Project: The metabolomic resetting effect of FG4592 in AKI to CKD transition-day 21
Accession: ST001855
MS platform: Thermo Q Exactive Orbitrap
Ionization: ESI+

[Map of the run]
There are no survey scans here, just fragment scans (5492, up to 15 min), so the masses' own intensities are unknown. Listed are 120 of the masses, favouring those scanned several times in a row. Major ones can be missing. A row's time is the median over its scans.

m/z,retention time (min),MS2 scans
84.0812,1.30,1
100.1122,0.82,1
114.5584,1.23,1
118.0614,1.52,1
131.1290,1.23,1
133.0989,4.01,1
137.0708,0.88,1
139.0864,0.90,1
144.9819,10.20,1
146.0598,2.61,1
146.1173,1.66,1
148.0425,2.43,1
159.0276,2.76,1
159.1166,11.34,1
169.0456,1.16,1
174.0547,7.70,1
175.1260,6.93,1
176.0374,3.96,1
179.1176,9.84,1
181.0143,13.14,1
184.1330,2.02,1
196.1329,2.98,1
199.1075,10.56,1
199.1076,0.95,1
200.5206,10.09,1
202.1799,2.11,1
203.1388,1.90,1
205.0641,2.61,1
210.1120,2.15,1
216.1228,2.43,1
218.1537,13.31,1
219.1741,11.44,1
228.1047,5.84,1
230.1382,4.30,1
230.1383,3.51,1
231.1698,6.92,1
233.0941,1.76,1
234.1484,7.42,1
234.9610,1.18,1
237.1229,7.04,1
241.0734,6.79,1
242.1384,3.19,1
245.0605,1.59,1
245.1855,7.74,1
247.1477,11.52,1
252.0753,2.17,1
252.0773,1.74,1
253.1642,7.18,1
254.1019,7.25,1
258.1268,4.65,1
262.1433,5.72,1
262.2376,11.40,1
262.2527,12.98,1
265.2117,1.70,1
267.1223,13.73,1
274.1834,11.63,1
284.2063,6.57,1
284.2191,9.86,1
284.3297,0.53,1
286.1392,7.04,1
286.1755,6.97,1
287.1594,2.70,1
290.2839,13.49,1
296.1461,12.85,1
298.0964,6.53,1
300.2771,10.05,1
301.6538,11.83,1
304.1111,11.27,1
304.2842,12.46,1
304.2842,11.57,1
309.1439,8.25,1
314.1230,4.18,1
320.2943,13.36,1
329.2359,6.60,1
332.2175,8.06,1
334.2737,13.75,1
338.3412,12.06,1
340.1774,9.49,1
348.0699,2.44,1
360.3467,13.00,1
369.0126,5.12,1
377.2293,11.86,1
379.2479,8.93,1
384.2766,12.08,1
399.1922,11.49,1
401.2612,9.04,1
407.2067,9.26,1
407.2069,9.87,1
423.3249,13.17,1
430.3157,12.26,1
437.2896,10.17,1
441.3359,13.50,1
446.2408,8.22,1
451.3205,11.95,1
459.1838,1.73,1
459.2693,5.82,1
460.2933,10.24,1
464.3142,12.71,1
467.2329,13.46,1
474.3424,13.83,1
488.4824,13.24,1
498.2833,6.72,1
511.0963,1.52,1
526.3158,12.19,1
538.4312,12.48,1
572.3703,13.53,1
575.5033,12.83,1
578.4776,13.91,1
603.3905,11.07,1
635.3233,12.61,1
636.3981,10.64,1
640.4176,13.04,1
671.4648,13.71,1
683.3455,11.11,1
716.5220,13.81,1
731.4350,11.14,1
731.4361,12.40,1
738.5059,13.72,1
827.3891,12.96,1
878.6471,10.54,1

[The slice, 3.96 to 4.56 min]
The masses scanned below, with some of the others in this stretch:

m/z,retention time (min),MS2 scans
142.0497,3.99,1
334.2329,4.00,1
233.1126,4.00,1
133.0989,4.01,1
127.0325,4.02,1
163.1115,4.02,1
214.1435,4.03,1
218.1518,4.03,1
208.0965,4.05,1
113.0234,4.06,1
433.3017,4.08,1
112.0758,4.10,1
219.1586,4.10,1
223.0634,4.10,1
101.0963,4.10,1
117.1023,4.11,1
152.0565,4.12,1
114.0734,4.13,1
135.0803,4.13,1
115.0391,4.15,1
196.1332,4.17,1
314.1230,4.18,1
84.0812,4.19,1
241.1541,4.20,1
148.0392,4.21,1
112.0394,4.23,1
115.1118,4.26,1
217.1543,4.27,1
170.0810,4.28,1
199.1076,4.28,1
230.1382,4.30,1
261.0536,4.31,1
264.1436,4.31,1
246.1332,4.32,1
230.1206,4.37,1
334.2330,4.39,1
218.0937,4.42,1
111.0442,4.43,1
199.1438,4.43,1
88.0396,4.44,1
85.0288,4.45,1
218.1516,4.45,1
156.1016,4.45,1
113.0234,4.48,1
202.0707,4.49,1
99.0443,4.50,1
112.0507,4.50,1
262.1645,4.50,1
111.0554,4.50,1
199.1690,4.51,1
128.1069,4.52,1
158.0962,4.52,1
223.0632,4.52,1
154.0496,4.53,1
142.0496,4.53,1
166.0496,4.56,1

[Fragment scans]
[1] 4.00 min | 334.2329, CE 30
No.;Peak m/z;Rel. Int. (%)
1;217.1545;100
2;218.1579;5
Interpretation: Ranked ion formulas (unconfirmed): C15H32N3O5+ 0.71. Top candidate: [M+H]+ of C15H31N3O5.

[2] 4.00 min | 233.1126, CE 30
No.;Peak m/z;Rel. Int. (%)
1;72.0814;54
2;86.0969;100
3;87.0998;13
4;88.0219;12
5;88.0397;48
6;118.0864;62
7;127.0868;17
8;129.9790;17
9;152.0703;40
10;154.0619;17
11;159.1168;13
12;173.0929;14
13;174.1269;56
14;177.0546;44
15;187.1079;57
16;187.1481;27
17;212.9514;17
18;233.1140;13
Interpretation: Ion C9H17N2O5+, likely [M+H]+ of C9H16N2O5; structure open. (p = 0.75). Class: Carboxylic acids and derivatives.
Peak formulas, by exact mass: 233.1140 C9H17N2O5+ (precursor); 187.1079 C8H15N2O3+ (CH2O2 lost); 173.0929 C7H13N2O3+ (C2H4O2 lost); 154.0619 C8H10O3+•; 152.0703 C8H10NO2+; 127.0868 C6H11N2O+ (C3H6O4 lost); 118.0864 C5H12NO2+ (C4H5NO3 lost); 88.0397 C3H6NO2+ (C6H11NO3 lost); 86.0969 C5H12N+ (C4H5NO5 lost); 72.0814 C4H10N+ (C5H7NO5 lost)
Ranked candidates for C9H16N2O5 [M+H]+: Aspartyl-Valine, CC(C)C(NC(=O)C(N)CC(=O)O)C(=O)O (0.07); 2-[[(2S)-2-amino-3-carboxypropanoyl]amino]pentanoic acid, CCCC(NC(=O)C(N)CC(=O)O)C(=O)O (in silico) (0.04); none of these (0.89)

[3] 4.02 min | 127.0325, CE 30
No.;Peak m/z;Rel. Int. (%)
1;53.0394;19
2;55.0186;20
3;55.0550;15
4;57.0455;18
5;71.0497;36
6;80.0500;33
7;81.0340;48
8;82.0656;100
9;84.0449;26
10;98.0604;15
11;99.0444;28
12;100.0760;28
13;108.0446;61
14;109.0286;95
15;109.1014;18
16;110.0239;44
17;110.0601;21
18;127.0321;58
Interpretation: By mass alone: 80.0500 C5H6N+. The spectrum may be mixed.

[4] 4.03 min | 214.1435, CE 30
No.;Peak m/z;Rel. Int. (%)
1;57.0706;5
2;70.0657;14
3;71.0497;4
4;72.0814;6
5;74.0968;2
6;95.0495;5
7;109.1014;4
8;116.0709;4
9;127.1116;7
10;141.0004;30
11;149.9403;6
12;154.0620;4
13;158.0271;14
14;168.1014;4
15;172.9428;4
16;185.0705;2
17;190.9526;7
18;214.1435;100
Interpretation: Ion formula probably C11H20NO3+. Another ion of the same compound would help confirm this.

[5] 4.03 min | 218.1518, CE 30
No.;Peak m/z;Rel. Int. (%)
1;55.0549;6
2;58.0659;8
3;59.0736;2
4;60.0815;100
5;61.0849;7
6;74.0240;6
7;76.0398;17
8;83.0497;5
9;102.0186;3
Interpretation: By mass alone: 76.0398 C2H6NO2+, 74.0240 C2H4NO2+, 60.0815 C3H10N+, 55.0549 C4H7+. The spectrum may be mixed.

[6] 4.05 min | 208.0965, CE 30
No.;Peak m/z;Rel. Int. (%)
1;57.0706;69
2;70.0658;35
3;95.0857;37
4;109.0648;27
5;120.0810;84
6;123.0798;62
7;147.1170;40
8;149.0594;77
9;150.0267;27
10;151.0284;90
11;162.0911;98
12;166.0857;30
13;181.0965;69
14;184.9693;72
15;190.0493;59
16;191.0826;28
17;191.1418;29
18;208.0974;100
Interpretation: The ion is C11H14NO3+. (p = 0.99).
Peak formulas, by exact mass: 208.0974 C11H14NO3+ (precursor); 166.0857 C9H12NO2+ (C2H2O lost); 162.0911 C10H12NO+ (CH2O2 lost); 149.0594 C9H9O2+ (C2H5NO lost); 123.0798 C8H11O+ (C3H3NO2 lost); 120.0810 C8H10N+ (C3H4O3 lost); 109.0648 C7H9O+ (C4H5NO2 lost); 95.0857 C7H11+ (C4H3NO3 lost); 70.0658 C4H8N+ (C7H6O3 lost); 57.0706 C4H9+ (C7H5NO3 lost)
Ranked candidates for C11H13NO3 [M+H]+: N-acetylphenylalanine, CC(=O)NC(Cc1ccccc1)C(=O)O (0.11); 4-acetyl-phenylalanine, CC(=O)c1ccc(CC(N)C(=O)O)cc1 (0.06); 2-Acetamido-2-phenylpropanoic acid, CC(=O)NC(C)(C(=O)O)c1ccccc1 (0.04); none of these (0.79)

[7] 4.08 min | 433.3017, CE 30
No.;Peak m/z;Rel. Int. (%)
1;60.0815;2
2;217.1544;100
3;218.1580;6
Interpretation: Ion formula probably C20H41N4O6+. (p = 0.53).
Peak formulas, by exact mass: 217.1544 C10H21N2O3+

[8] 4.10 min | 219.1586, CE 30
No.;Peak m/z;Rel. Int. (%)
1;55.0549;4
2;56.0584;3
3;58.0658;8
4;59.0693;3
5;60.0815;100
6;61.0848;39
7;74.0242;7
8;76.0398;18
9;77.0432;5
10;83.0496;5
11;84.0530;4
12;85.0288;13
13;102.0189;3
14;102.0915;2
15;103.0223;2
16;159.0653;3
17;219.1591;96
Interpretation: By mass alone: 60.0815 C3H10N+, 58.0658 C3H8N+.

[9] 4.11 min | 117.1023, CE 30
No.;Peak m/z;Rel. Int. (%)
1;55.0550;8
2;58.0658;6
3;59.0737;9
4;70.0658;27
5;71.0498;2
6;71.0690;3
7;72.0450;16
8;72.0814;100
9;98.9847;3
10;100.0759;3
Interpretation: The ion is C5H13N2O+. (p = 1.00).
Peak formulas, by exact mass: 72.0814 C4H10N+ (CH3NO lost); 72.0450 C3H6NO+ (C2H7N lost); 70.0658 C4H8N+ (CH5NO lost); 58.0658 C3H8N+ (C2H5NO lost); 55.0550 C4H7+ (CH6N2O lost)

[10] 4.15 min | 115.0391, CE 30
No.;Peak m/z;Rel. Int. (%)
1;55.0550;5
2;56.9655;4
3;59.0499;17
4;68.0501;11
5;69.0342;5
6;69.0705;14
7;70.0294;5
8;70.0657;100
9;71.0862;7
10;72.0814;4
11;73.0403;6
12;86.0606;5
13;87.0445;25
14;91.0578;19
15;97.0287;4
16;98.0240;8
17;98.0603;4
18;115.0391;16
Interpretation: By mass alone: 87.0445 C4H7O2+, 73.0403 C2H5N2O+, 69.0342 C4H5O+, 59.0499 C3H7O+. The spectrum may be mixed.

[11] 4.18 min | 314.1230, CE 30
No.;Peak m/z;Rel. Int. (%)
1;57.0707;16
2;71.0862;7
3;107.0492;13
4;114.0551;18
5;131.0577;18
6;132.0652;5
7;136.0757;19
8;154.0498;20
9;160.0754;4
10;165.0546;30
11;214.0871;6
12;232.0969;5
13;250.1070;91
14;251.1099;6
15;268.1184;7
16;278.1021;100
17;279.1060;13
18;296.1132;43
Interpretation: Ion C14H20NO7+, likely [M+H]+ of C14H19NO7; structure open. (p = 0.99). Class: Carboxylic acids and derivatives.
Peak formulas, by exact mass: 296.1132 C14H18NO6+ (H2O lost); 278.1021 C14H16NO5+ (2 H2O lost); 268.1184 C13H18NO5+ (CH2O2 lost); 232.0969 C13H14NO3+; 214.0871 C13H12NO2+; 165.0546 C9H9O3+ (C5H11NO4 lost); 160.0754 C10H10NO+ (C4H10O6 lost); 154.0498 C7H8NO3+ (C7H12O4 lost); 136.0757 C8H10NO+ (C6H10O6 lost); 132.0652 C5H10NO3+ (C9H10O4 lost); 114.0551 C5H8NO2+; 107.0492 C7H7O+; 71.0862 C5H11+; 57.0707 C4H9+
Ranked candidates for C14H19NO7 [M+H]+: O=C(O)C(Cc1ccc(O)cc1)NCC1(O)OCC(O)C1O (in silico) (0.08); O=C(O)C(Cc1ccc(O)cc1)NCC(=O)C(O)C(O)CO (in silico) (0.04); none of these (0.88)

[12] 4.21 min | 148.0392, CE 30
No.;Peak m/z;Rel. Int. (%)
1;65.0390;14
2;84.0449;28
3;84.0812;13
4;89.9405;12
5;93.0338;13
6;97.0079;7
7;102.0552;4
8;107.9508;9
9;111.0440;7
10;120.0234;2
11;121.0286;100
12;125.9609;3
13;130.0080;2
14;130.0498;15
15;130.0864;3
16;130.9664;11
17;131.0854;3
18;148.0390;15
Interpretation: The ion is C8H6NO2+. (p = 0.98).
Peak formulas, by exact mass: 148.0390 C8H6NO2+ (precursor); 121.0286 C7H5O2+ (HCN lost); 93.0338 C6H5O+ (C2HNO lost); 65.0390 C5H5+ (C3HNO2 lost)

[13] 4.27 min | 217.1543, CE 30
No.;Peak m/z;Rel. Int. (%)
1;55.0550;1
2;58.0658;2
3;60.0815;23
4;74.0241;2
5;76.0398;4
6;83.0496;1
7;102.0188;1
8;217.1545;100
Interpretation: The ion is C10H21N2O3+. (p = 1.00). Class: Carboxylic acids and derivatives.
Peak formulas, by exact mass: 217.1545 C10H21N2O3+ (precursor); 83.0496 C5H7O+ (C5H14N2O2 lost); 76.0398 C2H6NO2+ (C8H15NO lost); 74.0241 C2H4NO2+ (C8H17NO lost); 60.0815 C3H10N+ (C7H11NO3 lost); 58.0658 C3H8N+ (C7H13NO3 lost)

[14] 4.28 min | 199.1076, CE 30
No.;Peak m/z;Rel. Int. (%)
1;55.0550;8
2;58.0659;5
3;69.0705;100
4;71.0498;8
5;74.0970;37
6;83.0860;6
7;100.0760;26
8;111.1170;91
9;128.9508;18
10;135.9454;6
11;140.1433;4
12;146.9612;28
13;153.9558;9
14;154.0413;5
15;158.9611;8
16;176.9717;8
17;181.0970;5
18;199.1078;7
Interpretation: The ion is C9H15N2O3+. (p = 0.90).
Peak formulas, by exact mass: 199.1078 C9H15N2O3+ (precursor); 181.0970 C9H13N2O2+ (H2O lost); 111.1170 C8H15+ (CN2O3 lost); 100.0760 C5H10NO+ (C4H5NO2 lost); 83.0860 C6H11+ (C3H4N2O3 lost); 74.0970 C4H12N+ (C5H3NO3 lost); 71.0498 C4H7O+ (C5H8N2O2 lost); 69.0705 C5H9+ (C4H6N2O3 lost); 58.0659 C3H8N+ (C6H7NO3 lost); 55.0550 C4H7+ (C5H8N2O3 lost)

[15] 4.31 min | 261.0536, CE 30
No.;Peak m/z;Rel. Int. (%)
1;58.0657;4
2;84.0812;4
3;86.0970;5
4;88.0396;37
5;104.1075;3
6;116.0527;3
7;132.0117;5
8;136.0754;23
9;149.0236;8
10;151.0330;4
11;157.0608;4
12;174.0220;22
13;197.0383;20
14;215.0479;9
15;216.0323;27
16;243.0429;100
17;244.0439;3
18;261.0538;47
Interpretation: The ion is C9H13N2O5S+. (p = 1.00). Class: Carboxylic acids and derivatives.
Peak formulas, by exact mass: 261.0538 C9H13N2O5S+ (precursor); 216.0323 C8H10NO4S+ (CH3NO lost); 197.0383 C8H9N2O2S+ (CH2O2 + H2O lost); 174.0220 C6H8NO3S+ (C3H5NO2 lost); 157.0608 C6H9N2O3+ (C3H4O2S lost); 149.0236 C8H5O3+; 136.0754 C8H10NO+ (CH3NO4S lost); 132.0117 C4H6NO2S+ (C5H7NO3 lost); 88.0396 C3H6NO2+ (C6H7NO3S lost); 84.0812 C5H10N+ (C4H3NO5S lost)

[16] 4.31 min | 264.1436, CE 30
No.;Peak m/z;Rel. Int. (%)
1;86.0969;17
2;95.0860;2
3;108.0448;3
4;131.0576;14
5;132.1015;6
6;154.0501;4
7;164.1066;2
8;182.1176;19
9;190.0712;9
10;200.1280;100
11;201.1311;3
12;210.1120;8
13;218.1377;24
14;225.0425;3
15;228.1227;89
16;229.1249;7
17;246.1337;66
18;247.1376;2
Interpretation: Ion C11H22NO6+, likely [M+H]+ of C11H21NO6; structure open. (p = 0.98). Class: Carboxylic acids and derivatives.
Peak formulas, by exact mass: 246.1337 C11H20NO5+ (H2O lost); 228.1227 C11H18NO4+ (2 H2O lost); 210.1120 C11H16NO3+ (3 H2O lost); 200.1280 C10H18NO3+ (CH2O2 + H2O lost); 190.0712 C7H12NO5+ (C4H10O lost); 182.1176 C10H16NO2+; 132.1015 C6H14NO2+ (C5H8O4 lost); 86.0969 C5H12N+ (C6H10O6 lost)
Ranked candidates for C11H21NO6 [M+H]+: CC(C)CC(NCC(=O)C(O)C(O)CO)C(=O)O (0.19); CC(C)CC(NCC1(O)OCC(O)C1O)C(=O)O (in silico) (0.06); none of these (0.75)

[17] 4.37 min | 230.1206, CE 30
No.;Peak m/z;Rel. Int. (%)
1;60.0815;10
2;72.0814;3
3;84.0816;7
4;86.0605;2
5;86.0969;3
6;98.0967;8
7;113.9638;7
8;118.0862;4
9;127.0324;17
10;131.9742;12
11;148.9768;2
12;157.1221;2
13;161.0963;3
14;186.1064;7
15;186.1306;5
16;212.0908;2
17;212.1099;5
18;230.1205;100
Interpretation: Precursor loses H2O to 212.1099, CO2 to 186.1306. By mass alone: 118.0862 C5H12NO2+, 98.0967 C6H12N+, 86.0969 C5H12N+, 86.0605 C4H8NO+, 84.0816 C5H10N+, 72.0814 C4H10N+. Commonly read as 86.0969 (leucine or isoleucine immonium), 84.0816 (lysine or pipecolate immonium), though other structures fit.

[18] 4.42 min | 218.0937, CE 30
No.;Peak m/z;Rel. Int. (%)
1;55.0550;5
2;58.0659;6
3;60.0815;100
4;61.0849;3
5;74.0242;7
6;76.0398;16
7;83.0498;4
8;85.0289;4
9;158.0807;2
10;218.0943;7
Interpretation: Ranked ion formulas (unconfirmed): C9H17NO3P+ 0.86. Top candidate: [M+H]+ of C9H16NO3P. Under C9H17NO3P+: assigned product ions: 60.0815 C3H10N+, 58.0659 C3H8N+, 55.0550 C4H7+. The spectrum may be mixed.

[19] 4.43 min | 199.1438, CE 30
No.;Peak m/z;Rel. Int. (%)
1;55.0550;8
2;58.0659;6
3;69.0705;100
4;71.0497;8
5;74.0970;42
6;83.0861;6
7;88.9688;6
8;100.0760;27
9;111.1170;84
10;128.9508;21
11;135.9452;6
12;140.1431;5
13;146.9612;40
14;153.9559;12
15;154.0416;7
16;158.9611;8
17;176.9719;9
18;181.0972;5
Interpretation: The ion is C10H19N2O2+. (p = 0.94).
Peak formulas, by exact mass: 140.1431 C9H18N+ (CHNO2 lost); 111.1170 C8H15+ (C2H4N2O2 lost); 100.0760 C5H10NO+ (C5H9NO lost); 83.0861 C6H11+ (C4H8N2O2 lost); 74.0970 C4H12N+ (C6H7NO2 lost); 71.0497 C4H7O+ (C6H12N2O lost); 69.0705 C5H9+ (C5H10N2O2 lost); 58.0659 C3H8N+ (C7H11NO2 lost); 55.0550 C4H7+ (C6H12N2O2 lost)

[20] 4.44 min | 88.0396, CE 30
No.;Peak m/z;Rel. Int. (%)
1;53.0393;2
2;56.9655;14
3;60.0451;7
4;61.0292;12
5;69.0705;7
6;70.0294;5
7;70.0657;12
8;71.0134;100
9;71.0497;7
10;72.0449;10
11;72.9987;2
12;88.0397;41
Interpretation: The ion is C3H6NO2+. (p = 1.00).
Peak formulas, by exact mass: 88.0397 C3H6NO2+ (precursor); 71.0134 C3H3O2+ (NH3 lost); 70.0294 C3H4NO+ (H2O lost); 61.0292 C2H5O2+ (HCN lost); 60.0451 C2H6NO+ (CO lost)

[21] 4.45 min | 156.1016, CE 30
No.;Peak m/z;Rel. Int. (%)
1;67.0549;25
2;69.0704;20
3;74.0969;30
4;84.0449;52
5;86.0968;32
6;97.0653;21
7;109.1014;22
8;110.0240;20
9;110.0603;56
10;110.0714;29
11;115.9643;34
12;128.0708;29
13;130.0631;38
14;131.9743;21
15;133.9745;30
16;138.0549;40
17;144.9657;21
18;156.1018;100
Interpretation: The ion is C8H14NO2+. (p = 0.97).
Peak formulas, by exact mass: 156.1018 C8H14NO2+ (precursor); 128.0708 C6H10NO2+ (C2H4 lost); 110.0603 C6H8NO+ (C2H6O lost); 97.0653 C6H9O+ (C2H5NO lost); 86.0968 C5H12N+ (C3H2O2 lost); 84.0449 C4H6NO+ (C4H8O lost); 74.0969 C4H12N+ (C4H2O2 lost); 69.0704 C5H9+ (C3H5NO2 lost); 67.0549 C5H7+ (C3H7NO2 lost)

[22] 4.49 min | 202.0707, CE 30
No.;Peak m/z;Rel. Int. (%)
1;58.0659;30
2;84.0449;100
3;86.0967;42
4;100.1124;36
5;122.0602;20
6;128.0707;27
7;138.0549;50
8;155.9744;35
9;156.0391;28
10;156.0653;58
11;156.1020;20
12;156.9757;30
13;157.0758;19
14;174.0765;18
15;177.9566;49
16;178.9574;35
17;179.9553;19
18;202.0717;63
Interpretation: The ion is C8H12NO5+. (p = 0.96). Class: Carboxylic acids and derivatives.
Peak formulas, by exact mass: 202.0717 C8H12NO5+ (precursor); 174.0765 C7H12NO4+ (CO lost); 156.0653 C7H10NO3+ (CH2O2 lost); 138.0549 C7H8NO2+ (CH2O2 + H2O lost); 128.0707 C6H10NO2+ (C2H2O3 lost); 122.0602 C7H8NO+ (CH4O4 lost); 86.0967 C5H12N+ (C3O5 lost); 84.0449 C4H6NO+ (C4H6O4 lost); 58.0659 C3H8N+ (C5H4O5 lost)

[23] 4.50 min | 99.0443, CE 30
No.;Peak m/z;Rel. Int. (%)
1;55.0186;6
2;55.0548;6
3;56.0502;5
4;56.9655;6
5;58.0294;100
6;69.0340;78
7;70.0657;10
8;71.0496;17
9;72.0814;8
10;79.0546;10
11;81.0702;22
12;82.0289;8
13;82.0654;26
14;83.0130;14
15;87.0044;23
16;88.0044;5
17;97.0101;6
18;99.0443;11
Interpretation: Ion formula probably C5H7O2+. Possibly formed in the source. The spectrum may be mixed.

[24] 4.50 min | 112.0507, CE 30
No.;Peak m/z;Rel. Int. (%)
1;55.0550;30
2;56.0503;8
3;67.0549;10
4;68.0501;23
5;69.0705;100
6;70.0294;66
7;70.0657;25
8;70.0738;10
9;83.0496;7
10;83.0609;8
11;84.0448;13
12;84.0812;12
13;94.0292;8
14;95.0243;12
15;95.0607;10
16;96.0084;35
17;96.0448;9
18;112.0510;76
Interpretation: Ion formula probably C4H6N3O+. The call may need more than this one scan. The spectrum may be mixed.

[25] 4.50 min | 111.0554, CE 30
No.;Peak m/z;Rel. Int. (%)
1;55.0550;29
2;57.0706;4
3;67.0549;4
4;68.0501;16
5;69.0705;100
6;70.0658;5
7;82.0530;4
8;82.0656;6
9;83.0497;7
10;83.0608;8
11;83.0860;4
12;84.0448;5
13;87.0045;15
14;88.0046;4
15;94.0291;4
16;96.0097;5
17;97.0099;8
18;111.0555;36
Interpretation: Ion formula probably C5H7N2O+. The call may need more than this one scan. Some main peaks are unassigned, so the spectrum may be mixed. The spectrum may be mixed.

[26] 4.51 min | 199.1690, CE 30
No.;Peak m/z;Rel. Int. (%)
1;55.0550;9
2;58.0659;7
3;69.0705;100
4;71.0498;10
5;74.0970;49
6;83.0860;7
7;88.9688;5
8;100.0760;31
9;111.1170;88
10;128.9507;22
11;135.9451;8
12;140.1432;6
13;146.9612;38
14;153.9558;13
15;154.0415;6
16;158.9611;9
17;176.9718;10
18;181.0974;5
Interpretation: The ion is C12H23O2+. This scan alone may not settle the call. (p = 0.94).
Peak formulas, by exact mass: 111.1170 C8H15+ (C4H8O2 lost); 83.0860 C6H11+ (C6H12O2 lost); 71.0498 C4H7O+ (C8H16O lost); 69.0705 C5H9+ (C7H14O2 lost); 55.0550 C4H7+ (C8H16O2 lost)

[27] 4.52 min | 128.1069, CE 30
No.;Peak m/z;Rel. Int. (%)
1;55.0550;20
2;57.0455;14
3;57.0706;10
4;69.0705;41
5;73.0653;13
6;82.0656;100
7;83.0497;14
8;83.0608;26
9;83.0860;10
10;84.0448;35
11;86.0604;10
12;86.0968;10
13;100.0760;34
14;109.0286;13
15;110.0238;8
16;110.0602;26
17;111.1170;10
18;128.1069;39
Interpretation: Ion C7H14NO+, likely [M+H]+ of C7H13NO; structure open. (p = 0.76) The spectrum may be mixed.
Peak formulas, by exact mass: 128.1069 C7H14NO+ (precursor); 100.0760 C5H10NO+ (C2H4 lost); 86.0968 C5H12N+ (C2H2O lost); 86.0604 C4H8NO+ (C3H6 lost); 84.0448 C4H6NO+ (C3H8 lost); 83.0860 C6H11+ (CH3NO lost); 83.0497 C5H7O+ (C2H7N lost); 82.0656 C5H8N+ (C2H6O lost); 73.0653 C4H9O+ (C3H5N lost); 69.0705 C5H9+ (C2H5NO lost); 57.0706 C4H9+ (C3H5NO lost); 55.0550 C4H7+ (C3H7NO lost)

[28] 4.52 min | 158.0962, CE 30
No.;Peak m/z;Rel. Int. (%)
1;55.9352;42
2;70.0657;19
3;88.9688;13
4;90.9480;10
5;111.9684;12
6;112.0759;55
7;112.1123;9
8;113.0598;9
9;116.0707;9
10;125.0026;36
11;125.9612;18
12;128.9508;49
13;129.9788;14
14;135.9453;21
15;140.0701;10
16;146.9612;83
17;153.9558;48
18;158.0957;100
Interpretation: By mass alone: 70.0657 C4H8N+. Commonly read as 70.0657 (proline immonium), though other structures fit. The spectrum may be mixed.

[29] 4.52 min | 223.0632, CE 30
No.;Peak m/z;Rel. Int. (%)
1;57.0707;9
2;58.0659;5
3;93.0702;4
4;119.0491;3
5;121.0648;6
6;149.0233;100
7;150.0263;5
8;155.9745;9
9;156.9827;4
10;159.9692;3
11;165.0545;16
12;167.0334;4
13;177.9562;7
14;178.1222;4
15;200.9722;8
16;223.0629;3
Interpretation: By mass alone: 121.0648 C8H9O+, 58.0659 C3H8N+. The spectrum may be mixed.

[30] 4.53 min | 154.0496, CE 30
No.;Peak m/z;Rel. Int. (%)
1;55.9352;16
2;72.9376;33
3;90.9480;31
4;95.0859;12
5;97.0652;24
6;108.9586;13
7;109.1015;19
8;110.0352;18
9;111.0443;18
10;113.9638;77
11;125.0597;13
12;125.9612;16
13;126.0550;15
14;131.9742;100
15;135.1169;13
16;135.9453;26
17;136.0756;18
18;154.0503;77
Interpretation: Ion C7H8NO3+, likely [M+H]+ of C7H7NO3; structure open. The spectrum may be mixed.

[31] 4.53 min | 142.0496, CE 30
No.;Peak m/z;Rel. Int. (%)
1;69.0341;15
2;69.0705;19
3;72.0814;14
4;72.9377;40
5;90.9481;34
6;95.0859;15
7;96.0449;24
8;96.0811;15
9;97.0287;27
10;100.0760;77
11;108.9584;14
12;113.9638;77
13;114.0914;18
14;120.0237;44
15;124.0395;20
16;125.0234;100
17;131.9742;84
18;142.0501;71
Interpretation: Ion formula probably C6H8NO3+. The spectrum may be mixed.

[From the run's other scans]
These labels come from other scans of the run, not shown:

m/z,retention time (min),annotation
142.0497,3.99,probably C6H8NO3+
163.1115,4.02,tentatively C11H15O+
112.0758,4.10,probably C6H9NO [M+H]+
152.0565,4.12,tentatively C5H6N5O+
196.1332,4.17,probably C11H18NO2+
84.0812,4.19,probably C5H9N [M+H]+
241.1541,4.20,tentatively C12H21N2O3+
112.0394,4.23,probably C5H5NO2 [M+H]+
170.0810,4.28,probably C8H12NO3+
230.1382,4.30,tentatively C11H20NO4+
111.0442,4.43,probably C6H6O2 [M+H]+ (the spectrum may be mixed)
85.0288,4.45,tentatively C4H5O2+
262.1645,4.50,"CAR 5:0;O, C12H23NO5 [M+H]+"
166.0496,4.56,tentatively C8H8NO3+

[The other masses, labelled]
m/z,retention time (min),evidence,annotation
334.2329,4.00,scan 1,unassigned
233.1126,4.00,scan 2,probably C9H16N2O5 [M+H]+
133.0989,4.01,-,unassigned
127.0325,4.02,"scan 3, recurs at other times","unassigned (perhaps background, or a peak's tail)"
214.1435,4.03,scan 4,tentatively C11H20NO3+
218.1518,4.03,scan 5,unassigned
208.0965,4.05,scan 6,C11H14NO3+
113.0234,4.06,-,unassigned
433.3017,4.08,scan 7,tentatively C20H41N4O6+
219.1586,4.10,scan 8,unassigned
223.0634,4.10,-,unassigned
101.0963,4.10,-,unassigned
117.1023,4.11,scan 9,C5H13N2O+
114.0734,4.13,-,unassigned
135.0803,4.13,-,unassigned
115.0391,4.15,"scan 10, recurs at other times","unassigned (perhaps background, or a peak's tail)"
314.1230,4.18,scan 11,probably C14H19NO7 [M+H]+
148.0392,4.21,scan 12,C8H6NO2+
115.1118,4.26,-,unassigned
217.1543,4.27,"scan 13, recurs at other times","C10H21N2O3+ (perhaps background, or a peak's tail)"
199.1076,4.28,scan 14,C9H15N2O3+
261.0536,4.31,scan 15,C9H13N2O5S+
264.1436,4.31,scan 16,probably C11H21NO6 [M+H]+
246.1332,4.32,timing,probably [M+H-H2O]+ of the molecule that gives 264.1436 (C11H21NO6)
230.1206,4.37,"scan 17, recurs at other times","unassigned (perhaps background, or a peak's tail)"
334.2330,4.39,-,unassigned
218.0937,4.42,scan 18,unassigned
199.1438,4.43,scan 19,C10H19N2O2+
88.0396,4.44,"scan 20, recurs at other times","C3H6NO2+ (perhaps background, or a peak's tail)"
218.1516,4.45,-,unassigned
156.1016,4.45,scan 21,C8H14NO2+
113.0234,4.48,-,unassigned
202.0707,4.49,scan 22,C8H12NO5+
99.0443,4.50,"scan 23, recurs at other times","tentatively C5H7O2+ (the spectrum may be mixed) (perhaps background, or a peak's tail)"
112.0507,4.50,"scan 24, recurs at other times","tentatively C4H6N3O+ (the spectrum may be mixed) (perhaps background, or a peak's tail)"
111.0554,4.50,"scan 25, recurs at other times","tentatively C5H7N2O+ (the spectrum may be mixed) (perhaps background, or a peak's tail)"
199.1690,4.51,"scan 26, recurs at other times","probably C12H23O2+ (perhaps background, or a peak's tail)"
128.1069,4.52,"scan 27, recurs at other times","probably C7H13NO [M+H]+ (the spectrum may be mixed) (perhaps background, or a peak's tail)"
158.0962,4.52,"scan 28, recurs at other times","unassigned (perhaps background, or a peak's tail)"
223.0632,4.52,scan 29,unassigned
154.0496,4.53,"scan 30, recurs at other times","probably C7H7NO3 [M+H]+ (the spectrum may be mixed) (perhaps background, or a peak's tail)"
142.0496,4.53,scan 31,tentatively C6H8NO3+ (the spectrum may be mixed)

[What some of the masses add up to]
- At 4.31 min, 2 masses probably come from one molecule, C11H21NO6: 264.1436 [M+H]+ and 246.1332 [M+H-H2O]+.